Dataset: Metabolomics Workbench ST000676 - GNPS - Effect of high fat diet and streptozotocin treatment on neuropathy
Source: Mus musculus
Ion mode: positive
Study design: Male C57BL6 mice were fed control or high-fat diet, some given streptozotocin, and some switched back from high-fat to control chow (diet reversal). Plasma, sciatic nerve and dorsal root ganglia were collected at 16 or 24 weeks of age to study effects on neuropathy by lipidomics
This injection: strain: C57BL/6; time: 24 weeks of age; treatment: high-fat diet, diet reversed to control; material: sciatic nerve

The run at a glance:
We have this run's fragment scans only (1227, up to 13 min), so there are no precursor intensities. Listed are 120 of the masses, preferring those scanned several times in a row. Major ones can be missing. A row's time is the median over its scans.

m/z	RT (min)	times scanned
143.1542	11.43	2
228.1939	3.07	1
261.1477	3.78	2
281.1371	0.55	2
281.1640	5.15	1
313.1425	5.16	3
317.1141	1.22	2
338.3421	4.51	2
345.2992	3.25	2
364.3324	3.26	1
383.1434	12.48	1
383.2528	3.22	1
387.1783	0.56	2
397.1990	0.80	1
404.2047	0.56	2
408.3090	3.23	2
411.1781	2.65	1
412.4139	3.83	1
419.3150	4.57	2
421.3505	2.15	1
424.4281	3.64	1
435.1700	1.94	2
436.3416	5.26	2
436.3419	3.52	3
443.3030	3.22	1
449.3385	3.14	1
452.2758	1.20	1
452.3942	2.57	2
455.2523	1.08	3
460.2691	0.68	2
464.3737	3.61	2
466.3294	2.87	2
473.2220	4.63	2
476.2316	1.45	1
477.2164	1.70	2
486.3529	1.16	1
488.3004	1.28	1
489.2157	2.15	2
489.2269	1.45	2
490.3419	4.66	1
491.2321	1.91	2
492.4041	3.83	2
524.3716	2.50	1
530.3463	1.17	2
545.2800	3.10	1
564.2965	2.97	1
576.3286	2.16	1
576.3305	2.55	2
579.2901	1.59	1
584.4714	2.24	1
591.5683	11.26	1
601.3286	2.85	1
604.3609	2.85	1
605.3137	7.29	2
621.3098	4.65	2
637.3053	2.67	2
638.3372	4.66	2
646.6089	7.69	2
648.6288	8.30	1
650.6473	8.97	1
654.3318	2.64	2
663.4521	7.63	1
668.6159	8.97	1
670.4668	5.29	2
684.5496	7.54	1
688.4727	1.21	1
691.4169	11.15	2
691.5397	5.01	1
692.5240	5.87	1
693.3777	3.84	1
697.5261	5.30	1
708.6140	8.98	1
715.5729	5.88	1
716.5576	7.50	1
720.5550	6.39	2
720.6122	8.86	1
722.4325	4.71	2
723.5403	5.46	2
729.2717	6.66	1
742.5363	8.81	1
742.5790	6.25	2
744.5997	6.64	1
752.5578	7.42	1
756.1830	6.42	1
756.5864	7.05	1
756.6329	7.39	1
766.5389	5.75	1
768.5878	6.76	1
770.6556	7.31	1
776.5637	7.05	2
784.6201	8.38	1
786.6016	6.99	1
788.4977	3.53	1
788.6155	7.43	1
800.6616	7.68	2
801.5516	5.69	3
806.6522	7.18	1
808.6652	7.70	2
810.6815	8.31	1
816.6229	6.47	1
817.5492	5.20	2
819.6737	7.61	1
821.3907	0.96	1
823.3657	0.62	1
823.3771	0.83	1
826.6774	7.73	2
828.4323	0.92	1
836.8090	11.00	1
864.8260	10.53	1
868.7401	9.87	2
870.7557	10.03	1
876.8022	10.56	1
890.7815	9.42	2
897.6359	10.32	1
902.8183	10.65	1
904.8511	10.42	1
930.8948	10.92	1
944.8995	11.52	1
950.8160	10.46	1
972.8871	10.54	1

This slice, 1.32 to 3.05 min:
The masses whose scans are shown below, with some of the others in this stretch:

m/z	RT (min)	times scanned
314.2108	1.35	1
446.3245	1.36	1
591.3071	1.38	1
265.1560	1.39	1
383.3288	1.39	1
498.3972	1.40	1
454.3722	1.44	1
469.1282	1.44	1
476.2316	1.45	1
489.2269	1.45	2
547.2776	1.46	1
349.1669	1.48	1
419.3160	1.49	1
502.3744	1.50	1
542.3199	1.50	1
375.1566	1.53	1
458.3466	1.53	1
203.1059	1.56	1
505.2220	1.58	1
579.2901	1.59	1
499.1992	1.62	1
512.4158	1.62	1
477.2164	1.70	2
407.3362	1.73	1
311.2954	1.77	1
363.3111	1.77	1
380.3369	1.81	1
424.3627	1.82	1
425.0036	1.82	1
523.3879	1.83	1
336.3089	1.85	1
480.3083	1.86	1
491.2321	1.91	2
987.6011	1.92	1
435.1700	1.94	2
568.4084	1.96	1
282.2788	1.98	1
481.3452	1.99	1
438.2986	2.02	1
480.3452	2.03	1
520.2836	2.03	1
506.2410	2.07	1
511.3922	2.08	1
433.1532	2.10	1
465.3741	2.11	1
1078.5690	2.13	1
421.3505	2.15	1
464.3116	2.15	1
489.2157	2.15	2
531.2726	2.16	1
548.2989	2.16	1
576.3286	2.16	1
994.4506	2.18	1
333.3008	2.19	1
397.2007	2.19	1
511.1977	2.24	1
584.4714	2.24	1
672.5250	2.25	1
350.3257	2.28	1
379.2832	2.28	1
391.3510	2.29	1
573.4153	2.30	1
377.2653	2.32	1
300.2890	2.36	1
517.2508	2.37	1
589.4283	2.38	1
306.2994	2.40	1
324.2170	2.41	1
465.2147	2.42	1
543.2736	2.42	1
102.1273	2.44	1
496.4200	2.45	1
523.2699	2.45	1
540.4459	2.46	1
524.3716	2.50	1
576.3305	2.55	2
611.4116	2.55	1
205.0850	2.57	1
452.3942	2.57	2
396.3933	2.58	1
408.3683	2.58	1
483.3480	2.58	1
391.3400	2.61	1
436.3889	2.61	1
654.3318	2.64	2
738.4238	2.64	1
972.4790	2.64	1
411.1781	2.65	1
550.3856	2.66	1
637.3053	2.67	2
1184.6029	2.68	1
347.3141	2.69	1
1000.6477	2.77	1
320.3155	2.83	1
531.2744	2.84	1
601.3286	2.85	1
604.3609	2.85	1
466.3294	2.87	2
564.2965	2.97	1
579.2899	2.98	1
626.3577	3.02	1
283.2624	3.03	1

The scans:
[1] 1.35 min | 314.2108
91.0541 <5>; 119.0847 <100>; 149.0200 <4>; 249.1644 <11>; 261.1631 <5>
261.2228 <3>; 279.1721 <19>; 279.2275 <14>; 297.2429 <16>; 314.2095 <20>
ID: Likely formula C20H24O2 ([M+NH4]+, ion C20H28NO2+).
Peak formulas, by exact mass:
  m/z 91.0541 C7H7+
  m/z 119.0847 C9H11+
  m/z 249.1644 C19H21+
  m/z 261.1631 C20H21+
  m/z 279.1721 C20H23O+
  m/z 314.2095 C20H28NO2+ (precursor)

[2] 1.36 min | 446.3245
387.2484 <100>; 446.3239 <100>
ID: Tentatively the lipid CAR 18:2 (C25H45NO4, [M+Na]+). A better scan would help confirm this.
Peak formulas, by exact mass:
  m/z 387.2484 C22H36NaO4+
  m/z 446.3239 C25H45NNaO4+ (precursor)

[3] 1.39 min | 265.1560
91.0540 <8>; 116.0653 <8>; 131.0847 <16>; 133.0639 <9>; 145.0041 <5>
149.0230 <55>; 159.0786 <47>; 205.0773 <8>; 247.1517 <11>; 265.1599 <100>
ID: Low-mass fragments fit 131.0847 C10H11+, 91.0540 C7H7+. Formula candidates: C14H21N2O3+, score 0.14. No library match.

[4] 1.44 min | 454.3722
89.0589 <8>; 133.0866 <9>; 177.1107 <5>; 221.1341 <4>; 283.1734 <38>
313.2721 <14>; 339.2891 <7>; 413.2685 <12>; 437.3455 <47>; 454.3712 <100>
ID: Likely formula C23H48O7 ([M+NH4]+, ion C23H52NO7+). Likely class: Organooxygen compounds.
Ranked candidates for C23H48O7 [M+NH4]+:
  CCCCCCCCCCCOCCOCCOCCOCCOCCOCCO: 0.39
  CCCCCCCCCC(C)OCCOCCOCCOCCOCCOCCO (in silico): 0.03
  something else: 0.58
Peak formulas, by exact mass:
  m/z 89.0589 C4H9O2+
  m/z 133.0866 C6H13O3+
  m/z 177.1107 C8H17O4+
  m/z 283.1734 C12H27O7+
  m/z 339.2891 C21H39O3+
  m/z 437.3455 C23H49O7+
  m/z 454.3712 C23H52NO7+ (precursor)

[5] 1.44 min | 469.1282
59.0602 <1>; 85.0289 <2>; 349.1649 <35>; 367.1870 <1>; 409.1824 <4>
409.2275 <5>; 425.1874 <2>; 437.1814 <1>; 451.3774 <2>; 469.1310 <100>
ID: Low-mass fragments fit 85.0289 C4H5O2+. Formula candidates: C20H25N2O9S+, score 0.09. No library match.

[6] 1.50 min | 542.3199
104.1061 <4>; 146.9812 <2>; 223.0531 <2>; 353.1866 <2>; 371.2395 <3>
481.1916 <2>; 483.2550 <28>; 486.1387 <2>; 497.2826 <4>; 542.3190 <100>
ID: Composition C26H50NNaO7P+; not identified further. A better scan would help confirm this.

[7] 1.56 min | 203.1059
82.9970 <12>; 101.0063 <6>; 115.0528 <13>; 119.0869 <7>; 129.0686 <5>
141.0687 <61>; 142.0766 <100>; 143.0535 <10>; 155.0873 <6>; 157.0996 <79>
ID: Composition C13H15O2+; not identified further.
Peak formulas, by exact mass:
  m/z 115.0528 C9H7+
  m/z 129.0686 C10H9+
  m/z 141.0687 C11H9+
  m/z 142.0766 C11H10+•
  m/z 157.0996 C12H13+

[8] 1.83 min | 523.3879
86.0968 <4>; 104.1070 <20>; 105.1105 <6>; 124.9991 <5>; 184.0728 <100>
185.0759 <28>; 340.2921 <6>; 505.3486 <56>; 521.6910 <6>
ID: Best ion formula, uncertain: C26H56N2O6P+. Another ion of the same compound would help confirm this.
Peak formulas, by exact mass:
  m/z 104.1070 C5H14NO+
  m/z 124.9991 C2H6O4P+
  m/z 184.0728 C5H15NO4P+

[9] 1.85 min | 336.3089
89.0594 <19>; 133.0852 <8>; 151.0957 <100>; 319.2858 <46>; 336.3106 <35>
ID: [M+NH4]+ of C18H38O4; probably Triethylene Glycol Monododecyl Ether, CCCCCCCCCCCCOCCOCCOCCO or a near isomer. Likely class: Organooxygen compounds.
Peak formulas, by exact mass:
  m/z 151.0957 C6H15O4+
  m/z 336.3106 C18H42NO4+ (precursor)

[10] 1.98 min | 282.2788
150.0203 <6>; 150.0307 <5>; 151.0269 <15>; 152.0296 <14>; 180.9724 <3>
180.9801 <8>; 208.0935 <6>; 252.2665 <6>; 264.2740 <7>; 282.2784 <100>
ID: Best ion formula, uncertain: C18H36NO+.

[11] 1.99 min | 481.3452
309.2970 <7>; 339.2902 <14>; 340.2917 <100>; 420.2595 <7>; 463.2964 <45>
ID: Best ion formula, uncertain: C24H51NO6P+. The selected precursor is its M+1 isotope peak.

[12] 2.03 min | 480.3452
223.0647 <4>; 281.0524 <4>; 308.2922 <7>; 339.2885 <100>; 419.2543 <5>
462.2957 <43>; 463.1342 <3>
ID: Best ion formula, uncertain: C24H51NO6P+.
Peak formulas, by exact mass:
  m/z 308.2922 C20H38NO+
  m/z 339.2885 C21H39O3+

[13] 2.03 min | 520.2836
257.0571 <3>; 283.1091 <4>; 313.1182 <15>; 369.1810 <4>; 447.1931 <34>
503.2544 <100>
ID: Losses from the precursor: NH3 to 503.2544. Formula candidates: C27H42N3O5S+, score 0.44. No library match.

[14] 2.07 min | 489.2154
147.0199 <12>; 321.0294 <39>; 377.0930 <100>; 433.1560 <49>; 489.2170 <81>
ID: Best ion formula, uncertain: C23H39O7P2+. Another ion of the same compound would help confirm this.

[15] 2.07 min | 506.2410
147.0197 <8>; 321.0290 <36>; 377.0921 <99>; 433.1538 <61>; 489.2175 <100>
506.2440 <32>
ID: Likely formula C23H38O7P2 ([M+NH4]+, ion C23H42NO7P2+).
Ranked candidates for C23H38O7P2 [M+NH4]+:
  CC(C)(C)c1cc(C(C)(C)C)c(OP2OCC3(CO2)COP(=O)(O)OC3)c(C(C)(C)C)c1 (in silico): 0.18
  something else: 0.82
Peak formulas, by exact mass:
  m/z 147.0197 C5H8O3P+
  m/z 321.0290 C11H15O7P2+
  m/z 377.0921 C15H23O7P2+
  m/z 433.1538 C19H31O7P2+
  m/z 489.2175 C23H39O7P2+
  m/z 506.2440 C23H42NO7P2+ (precursor)

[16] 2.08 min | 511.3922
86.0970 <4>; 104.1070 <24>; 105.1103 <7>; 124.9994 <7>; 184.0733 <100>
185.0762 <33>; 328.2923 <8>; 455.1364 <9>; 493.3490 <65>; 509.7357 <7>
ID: Likely formula C25H52NO6P ([M+NH4]+, ion C25H56N2O6P+). Likely class: Glycerophospholipids.
Peak formulas, by exact mass:
  m/z 104.1070 C5H14NO+
  m/z 124.9994 C2H6O4P+
  m/z 184.0733 C5H15NO4P+

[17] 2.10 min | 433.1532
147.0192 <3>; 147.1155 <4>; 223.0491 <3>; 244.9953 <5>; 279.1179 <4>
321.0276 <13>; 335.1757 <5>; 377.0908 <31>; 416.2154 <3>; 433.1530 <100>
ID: Losses from the precursor: C4H8 to 377.0908, H3PO4 to 335.1757. Formula candidates: C21H26N2O6P+, score 0.10; C24H27NaO4P+, score 0.10. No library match.

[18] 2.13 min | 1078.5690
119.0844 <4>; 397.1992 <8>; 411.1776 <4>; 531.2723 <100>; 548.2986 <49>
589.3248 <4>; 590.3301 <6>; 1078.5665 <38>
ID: Best ion formula, uncertain: C66H80NO12+. Another ion of the same compound would help confirm this. Some main peaks are unassigned, so the spectrum may be mixed.

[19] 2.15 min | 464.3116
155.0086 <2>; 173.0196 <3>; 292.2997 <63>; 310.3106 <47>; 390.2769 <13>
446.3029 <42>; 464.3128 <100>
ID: Composition C23H47NO6P+; not identified further. Likely class: Glycerophospholipids.
Peak formulas, by exact mass:
  m/z 292.2997 C20H38N+
  m/z 310.3106 C20H40NO+
  m/z 390.2769 C20H41NO4P+
  m/z 446.3029 C23H45NO5P+
  m/z 464.3128 C23H47NO6P+ (precursor)

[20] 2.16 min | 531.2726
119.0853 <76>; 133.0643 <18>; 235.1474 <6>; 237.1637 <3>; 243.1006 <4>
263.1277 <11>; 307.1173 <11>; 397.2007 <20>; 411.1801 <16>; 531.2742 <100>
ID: Best ion formula, uncertain: C33H39O6+. Another ion of the same compound would help confirm this.
Peak formulas, by exact mass:
  m/z 119.0853 C9H11+
  m/z 133.0643 C9H9O+
  m/z 235.1474 C18H19+
  m/z 243.1006 C15H15O3+
  m/z 263.1277 C15H19O4+
  m/z 307.1173 C16H19O6+
  m/z 397.2007 C24H29O5+
  m/z 411.1801 C24H27O6+
  m/z 531.2742 C33H39O6+ (precursor)

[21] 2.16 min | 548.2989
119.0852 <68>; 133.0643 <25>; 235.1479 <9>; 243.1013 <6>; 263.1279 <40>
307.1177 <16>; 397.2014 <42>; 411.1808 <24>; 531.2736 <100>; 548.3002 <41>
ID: Likely formula C33H38O6 ([M+NH4]+, ion C33H42NO6+).
Peak formulas, by exact mass:
  m/z 119.0852 C9H11+
  m/z 133.0643 C9H9O+
  m/z 235.1479 C18H19+
  m/z 243.1013 C15H15O3+
  m/z 263.1279 C15H19O4+
  m/z 307.1177 C16H19O6+
  m/z 397.2014 C24H29O5+
  m/z 411.1808 C24H27O6+
  m/z 531.2736 C33H39O6+
  m/z 548.3002 C33H42NO6+ (precursor)

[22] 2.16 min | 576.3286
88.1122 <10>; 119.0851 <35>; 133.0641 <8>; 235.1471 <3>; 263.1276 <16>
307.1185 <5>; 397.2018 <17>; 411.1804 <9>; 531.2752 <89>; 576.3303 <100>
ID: Low-mass fragments fit 119.0851 C9H11+, 88.1122 C5H14N+. Formula: undetermined. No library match.

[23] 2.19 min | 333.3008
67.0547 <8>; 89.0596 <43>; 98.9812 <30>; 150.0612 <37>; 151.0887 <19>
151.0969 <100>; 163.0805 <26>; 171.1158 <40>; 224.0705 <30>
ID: Best ion formula, uncertain: C19H41O4+.

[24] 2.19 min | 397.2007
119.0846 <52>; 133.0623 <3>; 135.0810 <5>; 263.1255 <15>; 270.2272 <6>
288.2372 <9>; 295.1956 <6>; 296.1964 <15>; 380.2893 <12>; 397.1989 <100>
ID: Best ion formula, uncertain: C24H29O5+.
Peak formulas, by exact mass:
  m/z 119.0846 C9H11+
  m/z 135.0810 C9H11O+
  m/z 263.1255 C15H19O4+
  m/z 397.1989 C24H29O5+ (precursor)

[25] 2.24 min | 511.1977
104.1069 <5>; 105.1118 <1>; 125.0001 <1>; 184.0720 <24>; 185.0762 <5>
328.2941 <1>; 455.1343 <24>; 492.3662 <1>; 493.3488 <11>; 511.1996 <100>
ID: Losses from the precursor: C4H8 to 455.1343. Low-mass fragments fit 104.1069 C5H14NO+. Possible markers: 104.1069 (choline). Formula: undetermined. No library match.

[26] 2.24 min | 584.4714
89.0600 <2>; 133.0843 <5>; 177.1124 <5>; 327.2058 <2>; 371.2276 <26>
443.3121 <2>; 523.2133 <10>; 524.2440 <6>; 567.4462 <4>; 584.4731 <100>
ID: [M+NH4]+ of C30H62O9; a weak lead is CCCCCCCCCCCCCCOCCOCCOCCOCCOCCOCCOCCOCCO or something close to it.
Ranked candidates for C30H62O9 [M+NH4]+:
  CCCCCCCCCCCCCCOCCOCCOCCOCCOCCOCCOCCOCCO: 0.43
  CCCCCCCCCCCCC(C)OCCOCCOCCOCCOCCOCCOCCOCCO (in silico): 0.05
  something else: 0.52
Peak formulas, by exact mass:
  m/z 89.0600 C4H9O2+
  m/z 133.0843 C6H13O3+
  m/z 177.1124 C8H17O4+
  m/z 371.2276 C16H35O9+
  m/z 567.4462 C30H63O9+
  m/z 584.4731 C30H66NO9+ (precursor)

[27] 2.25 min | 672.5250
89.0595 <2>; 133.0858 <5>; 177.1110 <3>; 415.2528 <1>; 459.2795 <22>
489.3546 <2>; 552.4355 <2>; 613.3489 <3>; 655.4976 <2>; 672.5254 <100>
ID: Likely formula C34H70O11 ([M+NH4]+, ion C34H74NO11+). Likely class: Organooxygen compounds.
Ranked candidates for C34H70O11 [M+NH4]+:
  CCCCCCCCCCCCCCOCCOCCOCCOCCOCCOCCOCCOCCOCCOCCO: 0.35
  CCCCCCCCCCCCC(C)OCCOCCOCCOCCOCCOCCOCCOCCOCCOCCO (in silico): 0.05
  something else: 0.60
Peak formulas, by exact mass:
  m/z 89.0595 C4H9O2+
  m/z 133.0858 C6H13O3+
  m/z 177.1110 C8H17O4+
  m/z 415.2528 C18H39O10+
  m/z 459.2795 C20H43O11+
  m/z 655.4976 C34H71O11+
  m/z 672.5254 C34H74NO11+ (precursor)

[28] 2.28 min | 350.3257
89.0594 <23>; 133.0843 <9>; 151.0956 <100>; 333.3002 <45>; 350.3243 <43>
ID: [M+NH4]+ of C19H40O4; a weak lead is 2-[2-(2-tridecoxyethoxy)ethoxy]ethanol, CCCCCCCCCCCCCOCCOCCOCCO or something close to it. Likely class: Organooxygen compounds.
Peak formulas, by exact mass:
  m/z 151.0956 C6H15O4+
  m/z 333.3002 C19H41O4+
  m/z 350.3243 C19H44NO4+ (precursor)

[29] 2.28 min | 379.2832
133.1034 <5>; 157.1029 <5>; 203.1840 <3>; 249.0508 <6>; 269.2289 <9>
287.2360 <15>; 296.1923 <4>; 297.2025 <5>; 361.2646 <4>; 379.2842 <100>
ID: Tentatively the lipid MG 20:4 (C23H38O4, [M+H]+).

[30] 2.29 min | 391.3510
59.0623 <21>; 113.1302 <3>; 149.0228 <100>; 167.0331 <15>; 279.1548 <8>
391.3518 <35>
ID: Best ion formula, uncertain: C21H47N2O4+. Another ion of the same compound would help confirm this.

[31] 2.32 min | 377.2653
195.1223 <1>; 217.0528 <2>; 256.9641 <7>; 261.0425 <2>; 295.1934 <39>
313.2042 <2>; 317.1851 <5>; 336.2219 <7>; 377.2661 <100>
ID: Elutes with scan 28, and the two masses fit one molecule, C19H40O4, as [M+NH4]+ there and [M+2Na-H]+ here. Without that clue: Best ion formula, uncertain: C21H38NaO4+. Another ion of the same compound would help confirm this.

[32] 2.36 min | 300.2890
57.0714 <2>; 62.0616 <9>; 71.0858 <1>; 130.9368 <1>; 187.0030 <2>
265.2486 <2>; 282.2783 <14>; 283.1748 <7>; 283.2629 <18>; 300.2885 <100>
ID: [M+H]+ of C18H37NO2; a weak lead is Palmitoylethanolamide, CCCCCCCCCCCCCCCC(=O)NCCO or something close to it.
Peak formulas, by exact mass:
  m/z 71.0858 C5H11+
  m/z 282.2783 C18H36NO+
  m/z 283.2629 C18H35O2+
  m/z 300.2885 C18H38NO2+ (precursor)

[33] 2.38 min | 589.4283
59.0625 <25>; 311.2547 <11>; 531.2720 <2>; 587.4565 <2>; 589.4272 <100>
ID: Composition C30H62NaO9+; not identified further. Another ion of the same compound would help confirm this.

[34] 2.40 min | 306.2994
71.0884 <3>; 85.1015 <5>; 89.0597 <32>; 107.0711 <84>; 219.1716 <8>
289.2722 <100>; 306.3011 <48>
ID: Losses from the precursor: NH3 to 289.2722. Low-mass fragments fit 89.0597 C4H9O2+. Possible markers: 89.0597 (polyethylene glycol unit). Formula: undetermined. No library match.

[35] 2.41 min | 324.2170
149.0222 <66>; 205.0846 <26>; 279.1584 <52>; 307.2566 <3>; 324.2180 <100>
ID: Composition C18H30NO4+; not identified further. A better scan would help confirm this.
Peak formulas, by exact mass:
  m/z 149.0222 C8H5O3+
  m/z 279.1584 C16H23O4+
  m/z 324.2180 C18H30NO4+ (precursor)

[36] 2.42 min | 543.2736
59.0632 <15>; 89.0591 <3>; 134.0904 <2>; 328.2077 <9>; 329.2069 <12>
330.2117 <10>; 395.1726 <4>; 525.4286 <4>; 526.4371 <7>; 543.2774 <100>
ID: Low-mass fragments fit 89.0591 C4H9O2+. Possible markers: 89.0591 (polyethylene glycol unit). Formula: undetermined. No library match.

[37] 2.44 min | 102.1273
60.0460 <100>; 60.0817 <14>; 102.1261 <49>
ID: Likely formula C6H15N ([M+H]+, ion C6H16N+).

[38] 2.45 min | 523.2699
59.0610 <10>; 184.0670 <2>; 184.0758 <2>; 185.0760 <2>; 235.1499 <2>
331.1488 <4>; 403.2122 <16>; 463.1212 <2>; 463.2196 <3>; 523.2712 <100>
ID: Low-mass fragments fit 59.0610 C2H7N2+. Formula: undetermined. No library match.

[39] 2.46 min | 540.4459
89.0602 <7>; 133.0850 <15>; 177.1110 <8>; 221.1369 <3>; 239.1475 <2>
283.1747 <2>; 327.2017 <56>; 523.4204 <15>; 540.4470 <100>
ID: Likely formula C28H58O8 ([M+NH4]+, ion C28H62NO8+).
Ranked candidates for C28H58O8 [M+NH4]+:
  CCCCCCCCCCCCCCOCCOCCOCCOCCOCCOCCOCCO: 0.26
  CCCCCCCCCCCCC(C)OCCOCCOCCOCCOCCOCCOCCO (in silico): 0.06
  something else: 0.68
Peak formulas, by exact mass:
  m/z 283.1747 C12H27O7+
  m/z 327.2017 C14H31O8+
  m/z 523.4204 C28H59O8+
  m/z 540.4470 C28H62NO8+ (precursor)

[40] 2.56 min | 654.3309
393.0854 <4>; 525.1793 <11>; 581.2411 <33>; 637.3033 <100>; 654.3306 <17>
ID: Tentatively CC(C)(C)c1ccc(OP2(=O)OCC3(CO2)COP(=O)(Oc2ccc(C(C)(C)C)cc2C(C)(C)C)OC3)c(C(C)(C)C)c1 (C33H50O8P2, [M+NH4]+).
Ranked candidates for C33H50O8P2 [M+NH4]+:
  CC(C)(C)c1ccc(OP2(=O)OCC3(CO2)COP(=O)(Oc2ccc(C(C)(C)C)cc2C(C)(C)C)OC3)c(C(C)(C)C)c1: 0.63
  something else: 0.37
Peak formulas, by exact mass:
  m/z 525.1793 C25H35O8P2+
  m/z 581.2411 C29H43O8P2+
  m/z 637.3033 C33H51O8P2+
  m/z 654.3306 C33H54NO8P2+ (precursor)

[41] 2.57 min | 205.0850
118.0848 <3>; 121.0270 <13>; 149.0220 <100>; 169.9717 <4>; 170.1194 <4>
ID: [M+H-H2O]+ of C12H14O4; probably Monobutyl phthalate, CCCCOC(=O)c1ccccc1C(=O)O or a near isomer. Likely class: Benzene and substituted derivatives.
Ranked candidates for C12H14O4 [M+H-H2O]+:
  Monobutyl phthalate, CCCCOC(=O)c1ccccc1C(=O)O: 0.38
  something else: 0.62
Peak formulas, by exact mass:
  m/z 121.0270 C7H5O2+
  m/z 149.0220 C8H5O3+

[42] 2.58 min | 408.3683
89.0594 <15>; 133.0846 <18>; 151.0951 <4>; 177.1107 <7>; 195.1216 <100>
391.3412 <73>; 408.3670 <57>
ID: [M+NH4]+ of C22H46O5; a weak lead is 2-[2-[2-(2-tetradecoxyethoxy)ethoxy]ethoxy]ethanol, CCCCCCCCCCCCCCOCCOCCOCCOCCO or something close to it. Likely class: Organooxygen compounds.
Peak formulas, by exact mass:
  m/z 151.0951 C6H15O4+
  m/z 195.1216 C8H19O5+
  m/z 391.3412 C22H47O5+
  m/z 408.3670 C22H50NO5+ (precursor)

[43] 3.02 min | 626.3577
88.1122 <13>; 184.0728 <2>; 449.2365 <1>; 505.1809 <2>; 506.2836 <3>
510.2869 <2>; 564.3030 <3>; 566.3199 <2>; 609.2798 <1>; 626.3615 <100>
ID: Low-mass fragments fit 88.1122 C5H14N+. Formula: undetermined. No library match.

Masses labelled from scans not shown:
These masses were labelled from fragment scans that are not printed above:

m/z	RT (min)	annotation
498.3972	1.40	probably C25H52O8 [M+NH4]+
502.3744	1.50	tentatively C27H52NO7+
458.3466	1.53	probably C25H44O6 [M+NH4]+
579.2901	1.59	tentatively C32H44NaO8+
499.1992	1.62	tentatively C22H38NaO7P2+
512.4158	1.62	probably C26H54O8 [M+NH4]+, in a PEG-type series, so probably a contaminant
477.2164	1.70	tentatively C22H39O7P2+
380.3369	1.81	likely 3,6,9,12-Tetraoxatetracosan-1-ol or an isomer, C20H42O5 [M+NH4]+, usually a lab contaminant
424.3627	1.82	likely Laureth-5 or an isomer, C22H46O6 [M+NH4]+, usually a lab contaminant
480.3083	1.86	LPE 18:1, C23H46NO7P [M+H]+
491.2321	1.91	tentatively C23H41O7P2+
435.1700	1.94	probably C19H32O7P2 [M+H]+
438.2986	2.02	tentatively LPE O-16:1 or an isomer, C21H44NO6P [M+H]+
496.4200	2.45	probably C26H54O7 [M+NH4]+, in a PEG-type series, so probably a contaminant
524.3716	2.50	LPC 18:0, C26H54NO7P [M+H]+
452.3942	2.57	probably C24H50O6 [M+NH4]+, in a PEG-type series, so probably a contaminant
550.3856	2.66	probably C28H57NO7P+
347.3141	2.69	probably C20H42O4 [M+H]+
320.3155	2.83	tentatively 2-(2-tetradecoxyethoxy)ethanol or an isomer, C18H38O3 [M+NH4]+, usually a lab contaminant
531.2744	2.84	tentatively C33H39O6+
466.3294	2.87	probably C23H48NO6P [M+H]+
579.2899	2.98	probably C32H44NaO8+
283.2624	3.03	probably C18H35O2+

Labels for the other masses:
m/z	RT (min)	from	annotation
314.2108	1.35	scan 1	probably C20H24O2 [M+NH4]+
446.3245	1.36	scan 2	tentatively CAR 18:2, C25H45NO4 [M+Na]+
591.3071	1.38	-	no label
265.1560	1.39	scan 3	no label
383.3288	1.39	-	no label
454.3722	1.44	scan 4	probably C23H48O7 [M+NH4]+
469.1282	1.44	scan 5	no label
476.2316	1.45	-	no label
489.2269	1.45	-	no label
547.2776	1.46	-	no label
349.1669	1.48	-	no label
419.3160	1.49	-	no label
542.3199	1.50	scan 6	probably C26H50NNaO7P+
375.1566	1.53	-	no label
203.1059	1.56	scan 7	C13H15O2+
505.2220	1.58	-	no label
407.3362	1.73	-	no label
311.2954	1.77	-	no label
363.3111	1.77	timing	probably [M+H]+ of the molecule that gives 380.3369 (likely 3,6,9,12-Tetraoxatetracosan-1-ol or an isomer), usually a lab contaminant
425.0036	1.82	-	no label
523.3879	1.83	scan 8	tentatively C26H56N2O6P+
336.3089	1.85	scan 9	likely Triethylene Glycol Monododecyl Ether or an isomer, C18H38O4 [M+NH4]+, usually a lab contaminant
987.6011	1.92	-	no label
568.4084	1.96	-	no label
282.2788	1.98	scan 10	tentatively C18H36NO+
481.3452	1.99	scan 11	perhaps an isotope peak of C24H51NO6P+
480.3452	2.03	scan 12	tentatively C24H51NO6P+
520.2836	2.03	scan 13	no label
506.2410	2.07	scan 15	probably C23H38O7P2 [M+NH4]+
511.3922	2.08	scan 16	probably C25H52NO6P [M+NH4]+
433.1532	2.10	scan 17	no label
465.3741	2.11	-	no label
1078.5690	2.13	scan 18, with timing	probably [2M+NH4]+ of the molecule that gives 548.2989 (C33H38O6)
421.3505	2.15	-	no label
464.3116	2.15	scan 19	C23H47NO6P+
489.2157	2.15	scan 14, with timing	probably [M+H]+ of the molecule that gives 506.2410 (C23H38O7P2)
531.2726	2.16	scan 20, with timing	probably [M+H]+ of the molecule that gives 548.2989 (C33H38O6)
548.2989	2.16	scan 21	probably C33H38O6 [M+NH4]+
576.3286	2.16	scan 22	no label
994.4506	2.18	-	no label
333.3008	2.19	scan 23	tentatively C19H41O4+
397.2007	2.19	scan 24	tentatively C24H29O5+
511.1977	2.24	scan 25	no label
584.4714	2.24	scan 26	tentatively CCCCCCCCCCCCCCOCCOCCOCCOCCOCCOCCOCCOCCO or an isomer, C30H62O9 [M+NH4]+, usually a lab contaminant
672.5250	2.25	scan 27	probably C34H70O11 [M+NH4]+
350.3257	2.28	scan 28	tentatively 2-[2-(2-tridecoxyethoxy)ethoxy]ethanol or an isomer, C19H40O4 [M+NH4]+, usually a lab contaminant
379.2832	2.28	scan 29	tentatively MG 20:4, C23H38O4 [M+H]+
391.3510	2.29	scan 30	tentatively C21H47N2O4+
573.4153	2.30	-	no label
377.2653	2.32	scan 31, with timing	tentatively C21H38NaO4+, though it may just be [M+2Na-H]+ of the molecule that gives 350.3257 (tentatively 2-[2-(2-tridecoxyethoxy)ethoxy]ethanol or an isomer), usually a lab contaminant
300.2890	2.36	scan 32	tentatively Palmitoylethanolamide or an isomer, C18H37NO2 [M+H]+
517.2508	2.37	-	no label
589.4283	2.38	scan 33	probably C30H62NaO9+
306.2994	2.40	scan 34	no label
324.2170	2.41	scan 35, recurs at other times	probably C18H30NO4+ (perhaps background, or a peak's tail)
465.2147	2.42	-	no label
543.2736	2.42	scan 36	no label
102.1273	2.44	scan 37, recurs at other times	probably C6H15N [M+H]+ (perhaps background, or a peak's tail)
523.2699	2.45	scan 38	no label
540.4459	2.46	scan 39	probably C28H58O8 [M+NH4]+, in a PEG-type series, so probably a contaminant
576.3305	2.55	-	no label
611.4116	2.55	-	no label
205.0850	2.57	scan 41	likely Monobutyl phthalate or an isomer, C12H14O4 [M+H-H2O]+, usually a lab contaminant
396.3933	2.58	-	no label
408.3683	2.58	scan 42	tentatively 2-[2-[2-(2-tetradecoxyethoxy)ethoxy]ethoxy]ethanol or an isomer, C22H46O5 [M+NH4]+, usually a lab contaminant
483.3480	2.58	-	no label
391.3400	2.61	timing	probably [M+H]+ of the molecule that gives 408.3683 (C22H46O5), usually a lab contaminant
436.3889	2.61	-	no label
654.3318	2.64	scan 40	tentatively CC(C)(C)c1ccc(OP2(=O)OCC3(CO2)COP(=O)(Oc2ccc(C(C)(C)C)cc2C(C)(C)C)OC3)c(C(C)(C)C)c1, C33H50O8P2 [M+NH4]+, usually a lab contaminant
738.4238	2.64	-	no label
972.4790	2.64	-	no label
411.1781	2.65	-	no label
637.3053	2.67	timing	probably [M+H]+ of the molecule that gives 654.3318 (C33H50O8P2), usually a lab contaminant
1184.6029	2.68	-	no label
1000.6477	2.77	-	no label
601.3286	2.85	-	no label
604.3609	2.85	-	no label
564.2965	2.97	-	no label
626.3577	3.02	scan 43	no label

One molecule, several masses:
- At 1.81 min, 2 masses probably come from one molecule, likely 3,6,9,12-Tetraoxatetracosan-1-ol or an isomer (C20H42O5), usually a lab contaminant: 380.3369 [M+NH4]+ and 363.3111 [M+H]+.
- At 2.07 min, 2 masses probably come from one molecule, C23H38O7P2: 506.2410 [M+NH4]+ and 489.2157 [M+H]+.
- At 2.16 min, 3 masses probably come from one molecule, C33H38O6: 548.2989 [M+NH4]+, 531.2726 [M+H]+ and 1078.5690 [2M+NH4]+.
- At 2.58 min, 2 masses probably come from one molecule, tentatively 2-[2-[2-(2-tetradecoxyethoxy)ethoxy]ethoxy]ethanol or an isomer (C22H46O5), usually a lab contaminant: 408.3683 [M+NH4]+ and 391.3400 [M+H]+.
- At 2.64 min, 2 masses probably come from one molecule, tentatively CC(C)(C)c1ccc(OP2(=O)OCC3(CO2)COP(=O)(Oc2ccc(C(C)(C)C)cc2C(C)(C)C)OC3)c(C(C)(C)C)c1 (C33H50O8P2), usually a lab contaminant: 654.3318 [M+NH4]+ and 637.3053 [M+H]+.